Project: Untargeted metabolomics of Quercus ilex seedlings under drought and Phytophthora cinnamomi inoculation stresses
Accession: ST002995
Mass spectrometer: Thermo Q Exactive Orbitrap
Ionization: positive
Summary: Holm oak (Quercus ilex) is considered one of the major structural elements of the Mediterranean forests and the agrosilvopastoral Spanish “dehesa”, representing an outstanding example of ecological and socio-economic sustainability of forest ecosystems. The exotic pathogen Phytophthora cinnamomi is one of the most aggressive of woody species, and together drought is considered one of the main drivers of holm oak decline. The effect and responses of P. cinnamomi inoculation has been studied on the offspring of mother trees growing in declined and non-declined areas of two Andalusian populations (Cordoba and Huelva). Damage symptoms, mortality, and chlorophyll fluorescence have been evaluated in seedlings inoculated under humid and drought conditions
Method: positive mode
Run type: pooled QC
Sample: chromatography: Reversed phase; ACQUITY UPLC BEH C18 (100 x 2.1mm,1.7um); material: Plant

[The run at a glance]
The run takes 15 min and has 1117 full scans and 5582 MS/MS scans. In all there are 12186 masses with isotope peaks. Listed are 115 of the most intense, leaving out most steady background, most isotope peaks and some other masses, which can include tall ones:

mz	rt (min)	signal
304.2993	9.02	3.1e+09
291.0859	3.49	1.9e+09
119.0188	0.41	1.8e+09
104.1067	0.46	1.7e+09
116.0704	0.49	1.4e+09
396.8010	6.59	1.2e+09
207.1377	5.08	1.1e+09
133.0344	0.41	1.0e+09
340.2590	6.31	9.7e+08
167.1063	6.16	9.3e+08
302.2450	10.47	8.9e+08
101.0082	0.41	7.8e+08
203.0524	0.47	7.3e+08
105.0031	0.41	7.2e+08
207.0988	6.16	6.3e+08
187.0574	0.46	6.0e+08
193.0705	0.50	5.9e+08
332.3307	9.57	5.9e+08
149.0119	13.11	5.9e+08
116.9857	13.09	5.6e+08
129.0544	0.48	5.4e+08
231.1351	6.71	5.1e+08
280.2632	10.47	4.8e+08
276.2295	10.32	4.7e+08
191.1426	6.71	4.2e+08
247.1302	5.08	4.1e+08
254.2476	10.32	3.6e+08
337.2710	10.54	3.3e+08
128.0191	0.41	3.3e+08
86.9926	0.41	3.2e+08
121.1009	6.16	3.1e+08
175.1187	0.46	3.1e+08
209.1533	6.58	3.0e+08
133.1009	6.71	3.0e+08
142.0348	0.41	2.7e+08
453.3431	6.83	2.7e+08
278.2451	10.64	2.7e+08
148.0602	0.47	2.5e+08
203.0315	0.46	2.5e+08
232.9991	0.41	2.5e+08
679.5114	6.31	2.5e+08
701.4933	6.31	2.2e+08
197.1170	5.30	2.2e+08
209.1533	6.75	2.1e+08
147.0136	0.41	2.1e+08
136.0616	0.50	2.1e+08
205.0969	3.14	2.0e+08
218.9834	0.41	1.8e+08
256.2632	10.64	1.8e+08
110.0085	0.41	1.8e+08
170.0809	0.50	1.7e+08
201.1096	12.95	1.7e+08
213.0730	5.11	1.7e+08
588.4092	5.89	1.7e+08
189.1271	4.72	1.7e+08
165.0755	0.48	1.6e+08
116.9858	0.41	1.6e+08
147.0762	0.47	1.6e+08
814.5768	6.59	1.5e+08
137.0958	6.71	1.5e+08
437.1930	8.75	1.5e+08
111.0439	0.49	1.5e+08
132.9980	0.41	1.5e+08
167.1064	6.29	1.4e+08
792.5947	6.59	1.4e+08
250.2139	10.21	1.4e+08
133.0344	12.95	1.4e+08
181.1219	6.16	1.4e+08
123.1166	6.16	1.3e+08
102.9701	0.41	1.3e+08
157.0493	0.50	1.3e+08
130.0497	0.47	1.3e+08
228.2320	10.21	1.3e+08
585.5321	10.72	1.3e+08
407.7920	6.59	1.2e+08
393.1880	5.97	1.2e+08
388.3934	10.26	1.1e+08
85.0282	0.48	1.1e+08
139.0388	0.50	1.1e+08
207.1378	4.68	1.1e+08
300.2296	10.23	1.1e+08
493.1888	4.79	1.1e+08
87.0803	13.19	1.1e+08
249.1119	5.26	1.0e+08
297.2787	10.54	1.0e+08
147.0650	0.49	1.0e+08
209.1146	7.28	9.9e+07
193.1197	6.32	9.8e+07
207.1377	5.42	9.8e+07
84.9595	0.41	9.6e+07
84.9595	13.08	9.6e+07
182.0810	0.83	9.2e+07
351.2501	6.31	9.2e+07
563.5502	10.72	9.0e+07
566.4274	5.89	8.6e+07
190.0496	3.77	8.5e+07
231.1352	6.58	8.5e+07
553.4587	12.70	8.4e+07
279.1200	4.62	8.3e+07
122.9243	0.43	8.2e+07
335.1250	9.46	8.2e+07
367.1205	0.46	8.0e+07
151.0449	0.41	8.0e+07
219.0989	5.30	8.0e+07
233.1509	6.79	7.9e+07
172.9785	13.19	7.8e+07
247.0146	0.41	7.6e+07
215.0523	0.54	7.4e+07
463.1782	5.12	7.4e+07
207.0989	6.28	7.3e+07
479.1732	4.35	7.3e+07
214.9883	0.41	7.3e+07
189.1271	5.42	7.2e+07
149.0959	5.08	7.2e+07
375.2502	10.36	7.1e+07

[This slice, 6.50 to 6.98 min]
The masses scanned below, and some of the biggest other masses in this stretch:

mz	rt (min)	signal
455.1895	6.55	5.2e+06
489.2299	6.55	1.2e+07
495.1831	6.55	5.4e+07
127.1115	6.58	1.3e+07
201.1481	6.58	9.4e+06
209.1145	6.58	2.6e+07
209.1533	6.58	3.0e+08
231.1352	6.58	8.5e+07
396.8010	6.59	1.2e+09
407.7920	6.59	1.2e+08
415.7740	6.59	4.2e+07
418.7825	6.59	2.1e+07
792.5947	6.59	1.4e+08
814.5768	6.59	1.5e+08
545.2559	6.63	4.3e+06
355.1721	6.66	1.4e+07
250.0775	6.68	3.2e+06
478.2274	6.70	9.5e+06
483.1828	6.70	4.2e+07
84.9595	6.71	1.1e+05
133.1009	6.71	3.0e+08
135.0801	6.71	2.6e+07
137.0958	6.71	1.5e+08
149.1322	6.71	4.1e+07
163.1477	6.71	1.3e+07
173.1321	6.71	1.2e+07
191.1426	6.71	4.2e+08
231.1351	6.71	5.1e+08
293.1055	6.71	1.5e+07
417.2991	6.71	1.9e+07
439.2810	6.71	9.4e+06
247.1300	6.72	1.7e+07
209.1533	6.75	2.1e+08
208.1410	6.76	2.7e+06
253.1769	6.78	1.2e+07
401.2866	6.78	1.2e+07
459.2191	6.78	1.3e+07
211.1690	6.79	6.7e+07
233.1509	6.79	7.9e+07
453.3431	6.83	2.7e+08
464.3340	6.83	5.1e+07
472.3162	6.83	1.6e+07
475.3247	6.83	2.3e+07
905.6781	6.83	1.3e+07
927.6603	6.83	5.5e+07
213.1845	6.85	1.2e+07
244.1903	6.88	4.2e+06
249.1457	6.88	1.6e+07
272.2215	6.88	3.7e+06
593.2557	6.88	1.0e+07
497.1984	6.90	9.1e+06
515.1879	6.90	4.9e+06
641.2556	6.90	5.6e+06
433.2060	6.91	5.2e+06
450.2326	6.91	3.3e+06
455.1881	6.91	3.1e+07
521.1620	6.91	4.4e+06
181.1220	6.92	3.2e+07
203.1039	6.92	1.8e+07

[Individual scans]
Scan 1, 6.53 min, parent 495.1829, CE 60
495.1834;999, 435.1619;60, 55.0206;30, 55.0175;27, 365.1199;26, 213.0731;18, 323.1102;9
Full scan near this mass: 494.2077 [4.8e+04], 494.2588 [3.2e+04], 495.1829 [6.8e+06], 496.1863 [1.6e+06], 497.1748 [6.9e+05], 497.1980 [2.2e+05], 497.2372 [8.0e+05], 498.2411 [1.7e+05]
Likely formula C22H32O11 ([M+Na]+, ion C22H32NaO11+). (p = 0.88).
Assigned peaks:
- 55.0175 C3H3O+
- 213.0731 C8H14NaO5+
- 323.1102 C14H20NaO7+
- 365.1199 C16H22NaO8+
- 435.1619 C20H28NaO9+ (C2H4O2 lost)
- 495.1834 C22H32NaO11+ precursor

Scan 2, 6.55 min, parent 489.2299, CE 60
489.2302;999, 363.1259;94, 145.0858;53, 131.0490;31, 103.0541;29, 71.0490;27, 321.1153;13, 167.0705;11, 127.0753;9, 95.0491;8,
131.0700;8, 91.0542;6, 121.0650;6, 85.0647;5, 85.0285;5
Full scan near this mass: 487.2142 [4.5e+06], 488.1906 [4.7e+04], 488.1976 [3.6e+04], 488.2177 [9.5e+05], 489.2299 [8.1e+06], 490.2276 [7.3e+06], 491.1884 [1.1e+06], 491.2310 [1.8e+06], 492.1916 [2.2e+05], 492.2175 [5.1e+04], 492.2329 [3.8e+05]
Tentative composition C21H38NaO11+. This ion alone may not settle the call. (p = 0.76).
Assigned peaks:
- 71.0490 C4H7O+
- 85.0285 C4H5O2+
- 85.0647 C5H9O+
- 91.0542 C7H7+
- 95.0491 C6H7O+
- 103.0541 C8H7+
- 121.0650 C8H9O+
- 127.0753 C7H11O2+
- 131.0490 C9H7O+
- 131.0700 C6H11O3+
- 145.0858 C7H13O3+
- 167.0705 C9H11O3+
- 321.1153 C11H22NaO9+
- 363.1259 C13H24NaO10+
- 489.2302 C21H38NaO11+ precursor

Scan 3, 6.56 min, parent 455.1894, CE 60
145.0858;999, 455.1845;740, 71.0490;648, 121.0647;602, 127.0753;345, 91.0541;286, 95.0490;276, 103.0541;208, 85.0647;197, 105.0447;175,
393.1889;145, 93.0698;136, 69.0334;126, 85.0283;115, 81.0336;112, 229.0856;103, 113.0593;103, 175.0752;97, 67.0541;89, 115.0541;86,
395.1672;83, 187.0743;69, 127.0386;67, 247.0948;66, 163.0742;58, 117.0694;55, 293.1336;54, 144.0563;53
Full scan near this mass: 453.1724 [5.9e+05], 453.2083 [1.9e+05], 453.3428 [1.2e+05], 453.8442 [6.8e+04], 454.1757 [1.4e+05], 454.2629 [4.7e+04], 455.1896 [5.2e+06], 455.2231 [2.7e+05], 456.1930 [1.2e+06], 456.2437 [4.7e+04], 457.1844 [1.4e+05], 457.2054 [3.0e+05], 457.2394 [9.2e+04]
Ranked ion formulas (unconfirmed): C21H28N4NaO6+, score 0.16. Fragments with one fitting formula: 145.0858 C7H13O3+, 127.0753 C7H11O2+, 127.0386 C6H7O3+, 121.0647 C8H9O+, 117.0694 C9H9+, 115.0541 C9H7+, 113.0593 C6H9O2+, 105.0447 C6H5N2+, 103.0541 C8H7+, 95.0490 C6H7O+, 93.0698 C7H9+, 91.0541 C7H7+, 85.0647 C5H9O+, 85.0283 C4H5O2+, 81.0336 C5H5O+, 71.0490 C4H7O+, 69.0334 C4H5O+, 67.0541 C5H7+. Possible markers: 91.0541 (benzyl or tropylium).

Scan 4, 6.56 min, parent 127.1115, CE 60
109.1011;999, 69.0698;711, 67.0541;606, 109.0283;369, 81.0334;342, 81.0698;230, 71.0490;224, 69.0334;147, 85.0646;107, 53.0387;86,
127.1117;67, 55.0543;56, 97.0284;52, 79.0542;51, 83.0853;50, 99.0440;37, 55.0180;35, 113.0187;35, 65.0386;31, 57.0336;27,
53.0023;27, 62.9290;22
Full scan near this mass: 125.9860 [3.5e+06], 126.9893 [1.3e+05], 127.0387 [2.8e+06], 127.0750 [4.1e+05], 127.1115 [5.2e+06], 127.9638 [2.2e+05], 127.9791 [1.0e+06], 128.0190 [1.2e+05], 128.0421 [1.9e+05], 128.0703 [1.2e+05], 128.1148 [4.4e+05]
Composition C8H15O+; not identified further. (p = 1.00).
Possible structures (probability):
- 0.06 5-hydroxyoctan-2-one, CCCC(O)CCC(C)=O as [M+H-H2O]+
- 0.04 5-Octen-2-one, CCC=CCCC(C)=O as [M+H]+
- 0.90 something else
Assigned peaks:
- 53.0387 C4H5+ (C4H10O lost)
- 55.0543 C4H7+ (C4H8O lost)
- 67.0541 C5H7+ (C3H8O lost)
- 69.0334 C4H5O+ (C4H10 lost)
- 69.0698 C5H9+ (C3H6O lost)
- 71.0490 C4H7O+ (C4H8 lost)
- 79.0542 C6H7+
- 81.0698 C6H9+ (C2H6O lost)
- 83.0853 C6H11+ (C2H4O lost)
- 85.0646 C5H9O+ (C3H6 lost)
- 109.1011 C8H13+ (H2O lost)
- 127.1117 C8H15O+ precursor

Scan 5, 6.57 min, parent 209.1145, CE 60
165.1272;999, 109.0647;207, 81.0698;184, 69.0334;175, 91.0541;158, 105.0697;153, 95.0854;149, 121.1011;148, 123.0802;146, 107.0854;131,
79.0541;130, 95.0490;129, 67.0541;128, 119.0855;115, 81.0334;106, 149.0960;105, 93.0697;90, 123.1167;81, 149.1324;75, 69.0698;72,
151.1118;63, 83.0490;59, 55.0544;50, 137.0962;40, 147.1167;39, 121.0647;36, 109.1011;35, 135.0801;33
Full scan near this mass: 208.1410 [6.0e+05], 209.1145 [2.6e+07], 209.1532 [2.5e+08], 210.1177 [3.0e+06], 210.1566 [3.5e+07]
Tentative composition C10H18NaO3+. The call may need more than this one scan. (p = 0.77) The spectrum may be mixed.
Possible structures for C10H18O3 [M+Na]+ (probability):
- 0.11 Epomediol, CC1(C)OC2(C)C(O)CC1CC2O
- 0.89 something else
Assigned peaks:
- 55.0544 C4H7+
- 67.0541 C5H7+
- 69.0334 C4H5O+
- 69.0698 C5H9+
- 79.0541 C6H7+
- 81.0334 C5H5O+
- 81.0698 C6H9+
- 83.0490 C5H7O+
- 91.0541 C7H7+
- 93.0697 C7H9+
- 95.0490 C6H7O+
- 95.0854 C7H11+
- 105.0697 C8H9+
- 107.0854 C8H11+
- 109.0647 C7H9O+
- 119.0855 C9H11+
- 121.1011 C9H13+
- 123.0802 C8H11O+
- 123.1167 C9H15+ (CH3NaO3 lost)
- 149.0960 C10H13O+
- 151.1118 C10H15O+

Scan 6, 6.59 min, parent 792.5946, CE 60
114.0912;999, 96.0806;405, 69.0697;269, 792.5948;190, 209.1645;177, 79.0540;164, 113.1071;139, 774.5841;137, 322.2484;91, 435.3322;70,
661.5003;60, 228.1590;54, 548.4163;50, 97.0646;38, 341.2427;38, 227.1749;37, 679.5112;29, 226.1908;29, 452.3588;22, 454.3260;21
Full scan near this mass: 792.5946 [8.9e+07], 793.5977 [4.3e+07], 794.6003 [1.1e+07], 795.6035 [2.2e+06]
Tentative composition C42H78N7O7+. (p = 0.54).
Possible structures for C42H77N7O7 [M+H]+ (probability):
- 0.38 O=C1CCCCCNC(=O)CCCCCNC(=O)CCCCCNC(=O)CCCCCNC(=O)CCCCCNC(=O)CCCCCNC(=O)CCCCCN1
- 0.62 something else
Assigned peaks:
- 69.0697 C5H9+
- 79.0540 C6H7+
- 96.0806 C6H10N+
- 113.1071 C6H13N2+
- 114.0912 C6H12NO+
- 209.1645 C12H21N2O+
- 228.1590 C12H22NO3+
- 322.2484 C18H32N3O2+
- 548.4163 C30H54N5O4+
- 661.5003 C36H65N6O5+
- 774.5841 C42H76N7O6+ (H2O lost)
- 792.5948 C42H78N7O7+ precursor

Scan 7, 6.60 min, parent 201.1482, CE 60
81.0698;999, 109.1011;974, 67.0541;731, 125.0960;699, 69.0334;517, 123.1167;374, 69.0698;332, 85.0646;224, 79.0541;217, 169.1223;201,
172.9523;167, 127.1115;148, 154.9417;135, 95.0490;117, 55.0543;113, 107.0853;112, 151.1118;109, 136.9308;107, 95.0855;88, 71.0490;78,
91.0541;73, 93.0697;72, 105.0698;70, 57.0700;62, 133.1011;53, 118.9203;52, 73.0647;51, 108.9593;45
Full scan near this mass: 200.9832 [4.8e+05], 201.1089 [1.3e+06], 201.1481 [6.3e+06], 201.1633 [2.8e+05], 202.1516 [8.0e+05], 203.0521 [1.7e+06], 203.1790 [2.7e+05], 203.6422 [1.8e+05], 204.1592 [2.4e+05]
Likely formula C11H20O3 ([M+H]+, ion C11H21O3+). (p = 0.95).
Assigned peaks:
- 55.0543 C4H7+
- 57.0700 C4H9+
- 67.0541 C5H7+
- 69.0334 C4H5O+
- 69.0698 C5H9+
- 71.0490 C4H7O+
- 73.0647 C4H9O+
- 79.0541 C6H7+
- 81.0698 C6H9+
- 85.0646 C5H9O+
- 91.0541 C7H7+
- 93.0697 C7H9+
- 95.0490 C6H7O+
- 95.0855 C7H11+
- 105.0698 C8H9+
- 107.0853 C8H11+
- 109.1011 C8H13+ (C3H8O3 lost)
- 123.1167 C9H15+ (C2H6O3 lost)
- 125.0960 C8H13O+ (C3H8O2 lost)
- 127.1115 C8H15O+ (C3H6O2 lost)
- 133.1011 C10H13+
- 151.1118 C10H15O+
- 169.1223 C10H17O2+ (CH4O lost)

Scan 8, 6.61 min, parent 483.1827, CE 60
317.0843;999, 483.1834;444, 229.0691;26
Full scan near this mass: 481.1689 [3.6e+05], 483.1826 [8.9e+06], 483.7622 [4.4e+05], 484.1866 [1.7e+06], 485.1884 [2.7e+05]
Likely formula C21H32O11 ([M+Na]+, ion C21H32NaO11+). (p = 0.99).
Possible structures for C21H32O11 [M+Na]+ (probability):
- 0.16 C=C(C)C1CC=C(C(=O)OC2OC(COC3OCC(O)C(O)C3O)C(O)C(O)C2O)CC1
- 0.04 CC1(C)C2CC=C(C(=O)OC3OC(COC4OCC(O)C(O)C4O)C(O)C(O)C3O)C1C2
- 0.80 something else
Assigned peaks:
- 317.0843 C11H18NaO9+
- 483.1834 C21H32NaO11+ precursor

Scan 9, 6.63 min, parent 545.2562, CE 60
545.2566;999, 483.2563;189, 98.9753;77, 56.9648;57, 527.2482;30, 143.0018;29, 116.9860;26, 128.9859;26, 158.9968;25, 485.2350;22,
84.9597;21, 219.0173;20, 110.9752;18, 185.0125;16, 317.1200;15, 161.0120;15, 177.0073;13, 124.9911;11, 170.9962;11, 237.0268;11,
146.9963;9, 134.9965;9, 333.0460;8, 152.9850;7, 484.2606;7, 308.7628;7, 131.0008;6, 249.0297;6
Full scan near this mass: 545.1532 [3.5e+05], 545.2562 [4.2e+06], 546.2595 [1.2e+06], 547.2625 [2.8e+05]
Tentative composition C24H42NaO12+. This scan alone may not settle the call.

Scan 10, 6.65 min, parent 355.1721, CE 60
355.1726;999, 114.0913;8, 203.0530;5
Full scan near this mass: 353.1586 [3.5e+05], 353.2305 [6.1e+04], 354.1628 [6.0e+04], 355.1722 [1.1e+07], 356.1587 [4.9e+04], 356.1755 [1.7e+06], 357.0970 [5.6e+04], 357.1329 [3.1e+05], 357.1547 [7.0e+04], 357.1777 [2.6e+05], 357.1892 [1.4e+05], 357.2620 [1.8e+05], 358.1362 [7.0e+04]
Tentative composition C16H28NaO7+. This scan alone may not settle the call.

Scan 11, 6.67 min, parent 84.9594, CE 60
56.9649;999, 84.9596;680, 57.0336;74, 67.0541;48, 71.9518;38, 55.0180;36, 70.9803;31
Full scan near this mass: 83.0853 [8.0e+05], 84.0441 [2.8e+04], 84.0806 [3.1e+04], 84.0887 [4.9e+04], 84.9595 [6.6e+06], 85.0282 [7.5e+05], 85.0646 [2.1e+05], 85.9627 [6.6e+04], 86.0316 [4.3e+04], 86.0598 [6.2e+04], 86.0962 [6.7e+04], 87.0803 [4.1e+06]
Likely inorganic or metal-containing ion. (p = 0.80)

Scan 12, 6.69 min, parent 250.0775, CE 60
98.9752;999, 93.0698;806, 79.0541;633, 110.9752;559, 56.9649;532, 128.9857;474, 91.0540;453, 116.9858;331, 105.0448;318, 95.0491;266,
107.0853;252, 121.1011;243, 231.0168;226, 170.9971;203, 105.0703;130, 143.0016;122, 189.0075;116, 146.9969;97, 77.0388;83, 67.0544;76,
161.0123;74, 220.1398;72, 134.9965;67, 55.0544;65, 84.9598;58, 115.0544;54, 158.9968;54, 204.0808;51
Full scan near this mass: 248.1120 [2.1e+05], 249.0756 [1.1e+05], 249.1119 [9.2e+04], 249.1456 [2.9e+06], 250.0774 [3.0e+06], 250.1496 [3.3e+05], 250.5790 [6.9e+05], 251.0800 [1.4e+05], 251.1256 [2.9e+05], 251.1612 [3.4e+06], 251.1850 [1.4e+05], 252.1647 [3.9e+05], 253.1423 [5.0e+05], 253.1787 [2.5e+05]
Fragments with one fitting formula: 105.0448 C6H5N2+.

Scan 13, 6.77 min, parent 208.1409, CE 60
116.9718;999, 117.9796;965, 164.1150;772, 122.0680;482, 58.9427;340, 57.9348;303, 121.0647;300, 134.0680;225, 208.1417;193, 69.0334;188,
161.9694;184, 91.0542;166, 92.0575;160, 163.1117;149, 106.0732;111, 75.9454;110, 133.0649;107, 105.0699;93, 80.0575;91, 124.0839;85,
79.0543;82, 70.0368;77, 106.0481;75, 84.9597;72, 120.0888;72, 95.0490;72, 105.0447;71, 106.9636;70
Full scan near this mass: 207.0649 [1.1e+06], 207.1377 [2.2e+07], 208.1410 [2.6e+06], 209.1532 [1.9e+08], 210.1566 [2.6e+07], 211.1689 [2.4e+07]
Composition C13H19O2+; not identified further. What was isolated is the M+1 isotope of that ion.

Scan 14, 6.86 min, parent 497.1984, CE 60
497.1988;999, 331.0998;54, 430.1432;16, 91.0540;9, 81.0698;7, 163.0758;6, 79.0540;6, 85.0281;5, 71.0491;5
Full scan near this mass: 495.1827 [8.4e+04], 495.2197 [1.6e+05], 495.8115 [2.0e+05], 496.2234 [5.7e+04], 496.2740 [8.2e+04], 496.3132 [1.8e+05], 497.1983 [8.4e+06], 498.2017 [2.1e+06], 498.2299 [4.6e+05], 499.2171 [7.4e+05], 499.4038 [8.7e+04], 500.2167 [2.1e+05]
Likely formula C22H34O11 ([M+Na]+, ion C22H34NaO11+). (p = 0.97).
Possible structures for C22H34O11 [M+Na]+ (probability):
- 0.07 Cc1cc(OC2OC(COC3OC(C)C(O)C(O)C3O)C(O)C(O)C2O)c(C(C)C)cc1O (in silico)
- 0.05 Cc1cc(OC2OC(CO)C(O)C(O)C2OC2OC(C)C(O)C(O)C2O)c(C(C)C)cc1O
- 0.88 something else
Assigned peaks:
- 71.0491 C4H7O+
- 79.0540 C6H7+
- 81.0698 C6H9+
- 85.0281 C4H5O2+
- 91.0540 C7H7+
- 163.0758 C10H11O2+
- 331.0998 C12H20NaO9+
- 430.1432 C17H27NaO11+•
- 497.1988 C22H34NaO11+ precursor

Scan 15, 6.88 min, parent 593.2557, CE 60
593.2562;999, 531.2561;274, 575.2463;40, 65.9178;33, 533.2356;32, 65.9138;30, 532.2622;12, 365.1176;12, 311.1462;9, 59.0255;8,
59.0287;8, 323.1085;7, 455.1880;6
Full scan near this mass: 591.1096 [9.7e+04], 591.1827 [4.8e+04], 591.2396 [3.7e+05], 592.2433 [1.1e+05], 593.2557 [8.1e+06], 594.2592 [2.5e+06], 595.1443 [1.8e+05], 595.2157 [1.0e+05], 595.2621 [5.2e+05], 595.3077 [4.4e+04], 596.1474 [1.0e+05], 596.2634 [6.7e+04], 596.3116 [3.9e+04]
Likely formula C28H42O12 ([M+Na]+, ion C28H42NaO12+). (p = 0.98).
Assigned peaks:
- 531.2561 C27H40NaO9+ (CH2O3 lost)
- 533.2356 C26H38NaO10+ (C2H4O2 lost)
- 575.2463 C28H40NaO11+ (H2O lost)
- 593.2562 C28H42NaO12+ precursor

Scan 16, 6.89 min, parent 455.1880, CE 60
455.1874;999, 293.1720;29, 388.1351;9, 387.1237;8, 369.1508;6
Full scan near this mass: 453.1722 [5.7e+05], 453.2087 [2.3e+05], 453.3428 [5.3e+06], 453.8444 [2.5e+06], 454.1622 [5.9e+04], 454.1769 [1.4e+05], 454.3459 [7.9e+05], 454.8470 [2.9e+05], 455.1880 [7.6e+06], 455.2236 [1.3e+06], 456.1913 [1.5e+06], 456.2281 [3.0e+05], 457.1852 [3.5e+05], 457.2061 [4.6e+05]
Tentative composition C20H32NaO10+. This scan alone may not settle the call. (p = 0.69).
Assigned peaks:
- 293.1720 C15H26NaO4+
- 369.1508 C16H26NaO8+ (C4H6O2 lost)
- 455.1874 C20H32NaO10+ precursor

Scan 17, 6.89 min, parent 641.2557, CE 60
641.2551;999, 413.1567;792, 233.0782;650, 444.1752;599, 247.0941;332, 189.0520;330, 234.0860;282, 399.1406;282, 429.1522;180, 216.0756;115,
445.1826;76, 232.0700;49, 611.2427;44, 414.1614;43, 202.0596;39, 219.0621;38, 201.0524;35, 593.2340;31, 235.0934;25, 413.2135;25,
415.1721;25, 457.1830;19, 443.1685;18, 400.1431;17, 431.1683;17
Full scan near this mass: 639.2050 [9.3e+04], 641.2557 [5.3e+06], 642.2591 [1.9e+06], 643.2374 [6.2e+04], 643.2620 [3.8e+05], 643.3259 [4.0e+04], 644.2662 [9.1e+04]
Likely formula C32H42O12 ([M+Na]+, ion C32H42NaO12+). (p = 0.99). Likely class: Dibenzylbutane lignans.
Assigned peaks:
- 189.0520 C9H10NaO3+
- 201.0524 C10H10NaO3+
- 216.0756 C11H13NaO3+•
- 219.0621 C10H12NaO4+
- 233.0782 C11H14NaO4+
- 234.0860 C11H15NaO4+•
- 247.0941 C12H16NaO4+
- 399.1406 C20H24NaO7+
- 413.1567 C21H26NaO7+
- 429.1522 C21H26NaO8+
- 444.1752 C22H29NaO8+•
- 445.1826 C22H30NaO8+
- 641.2551 C32H42NaO12+ precursor

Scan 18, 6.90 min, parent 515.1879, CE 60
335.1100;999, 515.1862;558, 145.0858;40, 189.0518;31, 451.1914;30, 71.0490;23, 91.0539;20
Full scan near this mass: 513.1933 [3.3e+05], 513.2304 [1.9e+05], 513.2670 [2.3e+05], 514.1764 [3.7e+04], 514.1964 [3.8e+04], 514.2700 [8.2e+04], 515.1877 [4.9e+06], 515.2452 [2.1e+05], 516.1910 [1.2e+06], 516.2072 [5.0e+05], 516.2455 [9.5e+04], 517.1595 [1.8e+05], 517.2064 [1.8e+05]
Likely formula C25H32O10 ([M+Na]+, ion C25H32NaO10+). (p = 0.96).
Possible structures for C25H32O10 [M+Na]+ (probability):
- 0.14 COc1cc(C2Oc3cc(CCCOC4OC(C)C(O)C(O)C4O)ccc3OC2CO)ccc1O
- 0.07 COc1cc(C2Oc3ccc(CCCOC4OC(C)C(O)C(O)C4O)cc3OC2CO)ccc1O
- 0.79 something else
Assigned peaks:
- 335.1100 C15H20NaO7+
- 515.1862 C25H32NaO10+ precursor

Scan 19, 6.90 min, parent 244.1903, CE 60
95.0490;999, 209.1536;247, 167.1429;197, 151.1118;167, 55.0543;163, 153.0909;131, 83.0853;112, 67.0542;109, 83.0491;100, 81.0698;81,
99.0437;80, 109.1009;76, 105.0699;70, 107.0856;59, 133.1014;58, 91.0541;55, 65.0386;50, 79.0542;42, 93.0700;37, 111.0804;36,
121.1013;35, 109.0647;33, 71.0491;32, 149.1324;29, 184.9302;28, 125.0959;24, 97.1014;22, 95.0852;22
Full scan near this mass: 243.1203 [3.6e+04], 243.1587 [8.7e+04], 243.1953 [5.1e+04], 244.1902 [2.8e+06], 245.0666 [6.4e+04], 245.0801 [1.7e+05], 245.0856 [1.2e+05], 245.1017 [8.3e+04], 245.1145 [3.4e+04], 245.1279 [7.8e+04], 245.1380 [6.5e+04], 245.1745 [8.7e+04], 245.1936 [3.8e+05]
Likely formula C13H22O3 ([M+NH4]+, ion C13H26NO3+). (p = 0.93).
Assigned peaks:
- 55.0543 C4H7+
- 65.0386 C5H5+
- 67.0542 C5H7+
- 79.0542 C6H7+
- 81.0698 C6H9+
- 83.0491 C5H7O+
- 83.0853 C6H11+
- 91.0541 C7H7+
- 95.0490 C6H7O+
- 99.0437 C5H7O2+
- 105.0699 C8H9+
- 107.0856 C8H11+
- 109.1009 C8H13+
- 133.1014 C10H13+
- 151.1118 C10H15O+
- 167.1429 C11H19O+ (C2H7NO2 lost)
- 209.1536 C13H21O2+ (H2O + NH3 lost)

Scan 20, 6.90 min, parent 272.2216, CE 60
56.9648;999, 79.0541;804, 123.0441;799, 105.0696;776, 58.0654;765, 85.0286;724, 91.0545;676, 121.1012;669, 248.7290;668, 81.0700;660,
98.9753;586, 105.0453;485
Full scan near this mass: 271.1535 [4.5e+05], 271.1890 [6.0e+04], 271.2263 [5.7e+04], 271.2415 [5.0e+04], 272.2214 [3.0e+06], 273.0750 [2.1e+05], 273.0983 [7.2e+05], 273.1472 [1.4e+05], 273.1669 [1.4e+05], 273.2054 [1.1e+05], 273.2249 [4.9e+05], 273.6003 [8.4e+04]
Tentative composition C15H30NO3+. (p = 0.55).
Assigned peaks:
- 58.0654 C3H8N+
- 79.0541 C6H7+
- 81.0700 C6H9+
- 85.0286 C4H5O2+
- 91.0545 C7H7+
- 105.0696 C8H9+
- 121.1012 C9H13+
- 123.0441 C7H7O2+

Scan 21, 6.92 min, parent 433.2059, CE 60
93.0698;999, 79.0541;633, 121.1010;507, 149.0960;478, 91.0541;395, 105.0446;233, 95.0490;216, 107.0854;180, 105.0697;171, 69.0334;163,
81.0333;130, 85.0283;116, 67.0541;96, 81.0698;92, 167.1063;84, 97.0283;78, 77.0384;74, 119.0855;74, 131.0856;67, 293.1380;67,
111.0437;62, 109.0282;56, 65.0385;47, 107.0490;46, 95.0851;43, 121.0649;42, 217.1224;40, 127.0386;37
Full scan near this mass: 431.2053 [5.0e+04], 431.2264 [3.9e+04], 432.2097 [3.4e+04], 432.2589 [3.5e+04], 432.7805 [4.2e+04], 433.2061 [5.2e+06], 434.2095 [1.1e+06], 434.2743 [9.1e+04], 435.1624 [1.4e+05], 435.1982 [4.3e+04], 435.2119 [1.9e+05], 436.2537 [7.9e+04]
Comes out with scan 16, and together they fit one molecule, C20H32O10, as [M+Na]+ there and [M+H]+ here. So this ion is probably C20H33O10+.
Possible structures for C20H32O10 [M+H]+ (probability):
- 0.11 C=CC(C)(O)CCC=C(C)C(=O)OCC1OC(OC(C)(C)C(=O)O)C(O)C(O)C1O
- 0.89 something else
Assigned peaks:
- 65.0385 C5H5+
- 67.0541 C5H7+
- 69.0334 C4H5O+
- 77.0384 C6H5+
- 79.0541 C6H7+
- 81.0333 C5H5O+
- 81.0698 C6H9+
- 85.0283 C4H5O2+
- 91.0541 C7H7+
- 93.0698 C7H9+
- 95.0490 C6H7O+
- 95.0851 C7H11+
- 97.0283 C5H5O2+
- 105.0697 C8H9+
- 107.0854 C8H11+
- 109.0282 C6H5O2+
- 111.0437 C6H7O2+
- 119.0855 C9H11+
- 121.0649 C8H9O+
- 121.1010 C9H13+
- 131.0856 C10H11+
- 149.0960 C10H13O+
- 167.1063 C10H15O2+
- 217.1224 C14H17O2+

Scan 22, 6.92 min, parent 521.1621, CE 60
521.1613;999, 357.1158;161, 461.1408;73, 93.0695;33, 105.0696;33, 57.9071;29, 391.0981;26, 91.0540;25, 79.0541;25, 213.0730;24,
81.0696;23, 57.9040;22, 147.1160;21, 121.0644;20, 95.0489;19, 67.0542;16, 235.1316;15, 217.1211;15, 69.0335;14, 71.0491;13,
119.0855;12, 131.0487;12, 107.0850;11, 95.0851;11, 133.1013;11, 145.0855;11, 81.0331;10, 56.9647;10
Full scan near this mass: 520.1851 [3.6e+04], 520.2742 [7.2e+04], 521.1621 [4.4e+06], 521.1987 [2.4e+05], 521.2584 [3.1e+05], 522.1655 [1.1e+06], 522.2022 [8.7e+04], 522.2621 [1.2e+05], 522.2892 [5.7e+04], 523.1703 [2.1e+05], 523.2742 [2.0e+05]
Likely formula C23H30O12 ([M+Na]+, ion C23H30NaO12+). (p = 0.97).
Assigned peaks:
- 67.0542 C5H7+
- 69.0335 C4H5O+
- 71.0491 C4H7O+
- 79.0541 C6H7+
- 81.0331 C5H5O+
- 81.0696 C6H9+
- 91.0540 C7H7+
- 93.0695 C7H9+
- 95.0489 C6H7O+
- 95.0851 C7H11+
- 105.0696 C8H9+
- 107.0850 C8H11+
- 119.0855 C9H11+
- 121.0644 C8H9O+
- 131.0487 C9H7O+
- 133.1013 C10H13+
- 145.0855 C7H13O3+
- 147.1160 C11H15+
- 213.0730 C8H14NaO5+
- 217.1211 C14H17O2+
- 357.1158 C14H22NaO9+
- 461.1408 C21H26NaO10+ (C2H4O2 lost)
- 521.1613 C23H30NaO12+ precursor

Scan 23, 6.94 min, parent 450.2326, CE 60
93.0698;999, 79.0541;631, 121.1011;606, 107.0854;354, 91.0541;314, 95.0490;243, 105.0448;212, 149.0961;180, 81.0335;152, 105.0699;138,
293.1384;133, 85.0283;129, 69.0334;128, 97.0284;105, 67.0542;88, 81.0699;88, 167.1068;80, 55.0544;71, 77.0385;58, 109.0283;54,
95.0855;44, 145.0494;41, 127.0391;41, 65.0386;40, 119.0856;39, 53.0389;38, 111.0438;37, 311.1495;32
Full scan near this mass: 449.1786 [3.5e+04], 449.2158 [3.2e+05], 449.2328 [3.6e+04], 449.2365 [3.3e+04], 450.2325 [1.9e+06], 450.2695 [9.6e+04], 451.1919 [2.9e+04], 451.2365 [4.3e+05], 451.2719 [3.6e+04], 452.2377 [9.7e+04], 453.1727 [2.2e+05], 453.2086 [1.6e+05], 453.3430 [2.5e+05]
Appears at about the same time as scan 21, and the two masses fit one molecule, C20H32O10, as [M+H]+ there and [M+NH4]+ here. So this ion is probably C20H36NO10+.
Possible structures for C20H32O10 [M+NH4]+ (probability):
- 0.11 C=CC(C)(O)CCC=C(C)C(=O)OCC1OC(OC(C)(C)C(=O)O)C(O)C(O)C1O
- 0.89 something else
Assigned peaks:
- 55.0544 C4H7+
- 65.0386 C5H5+
- 67.0542 C5H7+
- 69.0334 C4H5O+
- 77.0385 C6H5+
- 79.0541 C6H7+
- 81.0335 C5H5O+
- 81.0699 C6H9+
- 85.0283 C4H5O2+
- 91.0541 C7H7+
- 93.0698 C7H9+
- 95.0490 C6H7O+
- 95.0855 C7H11+
- 97.0284 C5H5O2+
- 105.0699 C8H9+
- 107.0854 C8H11+
- 109.0283 C6H5O2+
- 121.1011 C9H13+
- 127.0391 C6H7O3+
- 145.0494 C6H9O4+
- 149.0961 C10H13O+
- 167.1068 C10H15O2+

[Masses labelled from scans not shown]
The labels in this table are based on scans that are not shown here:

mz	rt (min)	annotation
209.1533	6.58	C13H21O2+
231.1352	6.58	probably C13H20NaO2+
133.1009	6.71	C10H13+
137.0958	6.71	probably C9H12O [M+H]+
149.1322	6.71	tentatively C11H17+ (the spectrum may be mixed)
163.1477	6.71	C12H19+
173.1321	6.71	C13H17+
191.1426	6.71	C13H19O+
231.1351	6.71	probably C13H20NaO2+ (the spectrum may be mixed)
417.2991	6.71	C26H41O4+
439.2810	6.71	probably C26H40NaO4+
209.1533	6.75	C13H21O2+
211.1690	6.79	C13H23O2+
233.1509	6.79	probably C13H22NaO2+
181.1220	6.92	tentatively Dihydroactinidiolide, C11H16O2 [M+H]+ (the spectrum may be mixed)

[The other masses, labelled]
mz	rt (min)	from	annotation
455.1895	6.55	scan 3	unknown
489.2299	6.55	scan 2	tentatively C21H38NaO11+
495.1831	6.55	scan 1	probably C22H32O11 [M+Na]+
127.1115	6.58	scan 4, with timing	C8H15O+, probably an in-source fragment of the molecule that gives 201.1481 (C11H20O3)
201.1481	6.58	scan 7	probably C11H20O3 [M+H]+
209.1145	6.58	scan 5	tentatively C10H18NaO3+ (the spectrum may be mixed)
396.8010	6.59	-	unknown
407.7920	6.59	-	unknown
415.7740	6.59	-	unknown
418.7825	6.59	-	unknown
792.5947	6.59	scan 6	tentatively C42H78N7O7+
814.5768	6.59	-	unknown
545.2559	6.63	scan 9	tentatively C24H42NaO12+
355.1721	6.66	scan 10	tentatively C16H28NaO7+
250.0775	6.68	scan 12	unknown
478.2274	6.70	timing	probably [M+NH4]+ of the molecule that gives 483.1828 (C21H32O11)
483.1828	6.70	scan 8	probably C21H32O11 [M+Na]+
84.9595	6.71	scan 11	probably an inorganic or metal-containing ion
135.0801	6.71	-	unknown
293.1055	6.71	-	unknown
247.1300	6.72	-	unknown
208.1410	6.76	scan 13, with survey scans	probably an isotope peak of 207.1377
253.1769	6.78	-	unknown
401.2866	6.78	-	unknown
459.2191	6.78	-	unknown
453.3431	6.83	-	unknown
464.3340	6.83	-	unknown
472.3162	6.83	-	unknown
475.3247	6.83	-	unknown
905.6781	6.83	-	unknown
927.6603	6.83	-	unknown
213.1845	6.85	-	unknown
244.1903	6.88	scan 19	probably C13H22O3 [M+NH4]+
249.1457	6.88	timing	probably [M+Na]+ of the molecule that gives 244.1903 (C13H22O3)
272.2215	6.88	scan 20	tentatively C15H30NO3+
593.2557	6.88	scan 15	probably C28H42O12 [M+Na]+
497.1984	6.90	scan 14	probably C22H34O11 [M+Na]+
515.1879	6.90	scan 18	probably C25H32O10 [M+Na]+
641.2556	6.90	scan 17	probably C32H42O12 [M+Na]+
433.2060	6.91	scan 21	probably C20H32O10 [M+H]+
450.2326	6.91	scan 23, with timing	probably [M+NH4]+ of the molecule that gives 433.2060 (C20H32O10)
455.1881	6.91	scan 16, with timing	probably [M+Na]+ of the molecule that gives 433.2060 (C20H32O10)
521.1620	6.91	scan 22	probably C23H30O12 [M+Na]+
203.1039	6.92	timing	probably [M+Na]+ of the molecule that gives 181.1220 (tentatively Dihydroactinidiolide)

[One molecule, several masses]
- At 6.58 min, 2 masses probably come from one molecule, C11H20O3: 201.1481 [M+H]+ and 127.1115 fragment.
- At 6.70 min, 2 masses probably come from one molecule, C21H32O11: 483.1828 [M+Na]+ and 478.2274 [M+NH4]+.
- At 6.88 min, 2 masses probably come from one molecule, C13H22O3: 244.1903 [M+NH4]+ and 249.1457 [M+Na]+.
- At 6.91 min, 3 masses probably come from one molecule, C20H32O10: 433.2060 [M+H]+, 455.1881 [M+Na]+ and 450.2326 [M+NH4]+.
- At 6.92 min, 2 masses probably come from one molecule, tentatively Dihydroactinidiolide (C11H16O2): 181.1220 [M+H]+ and 203.1039 [M+Na]+.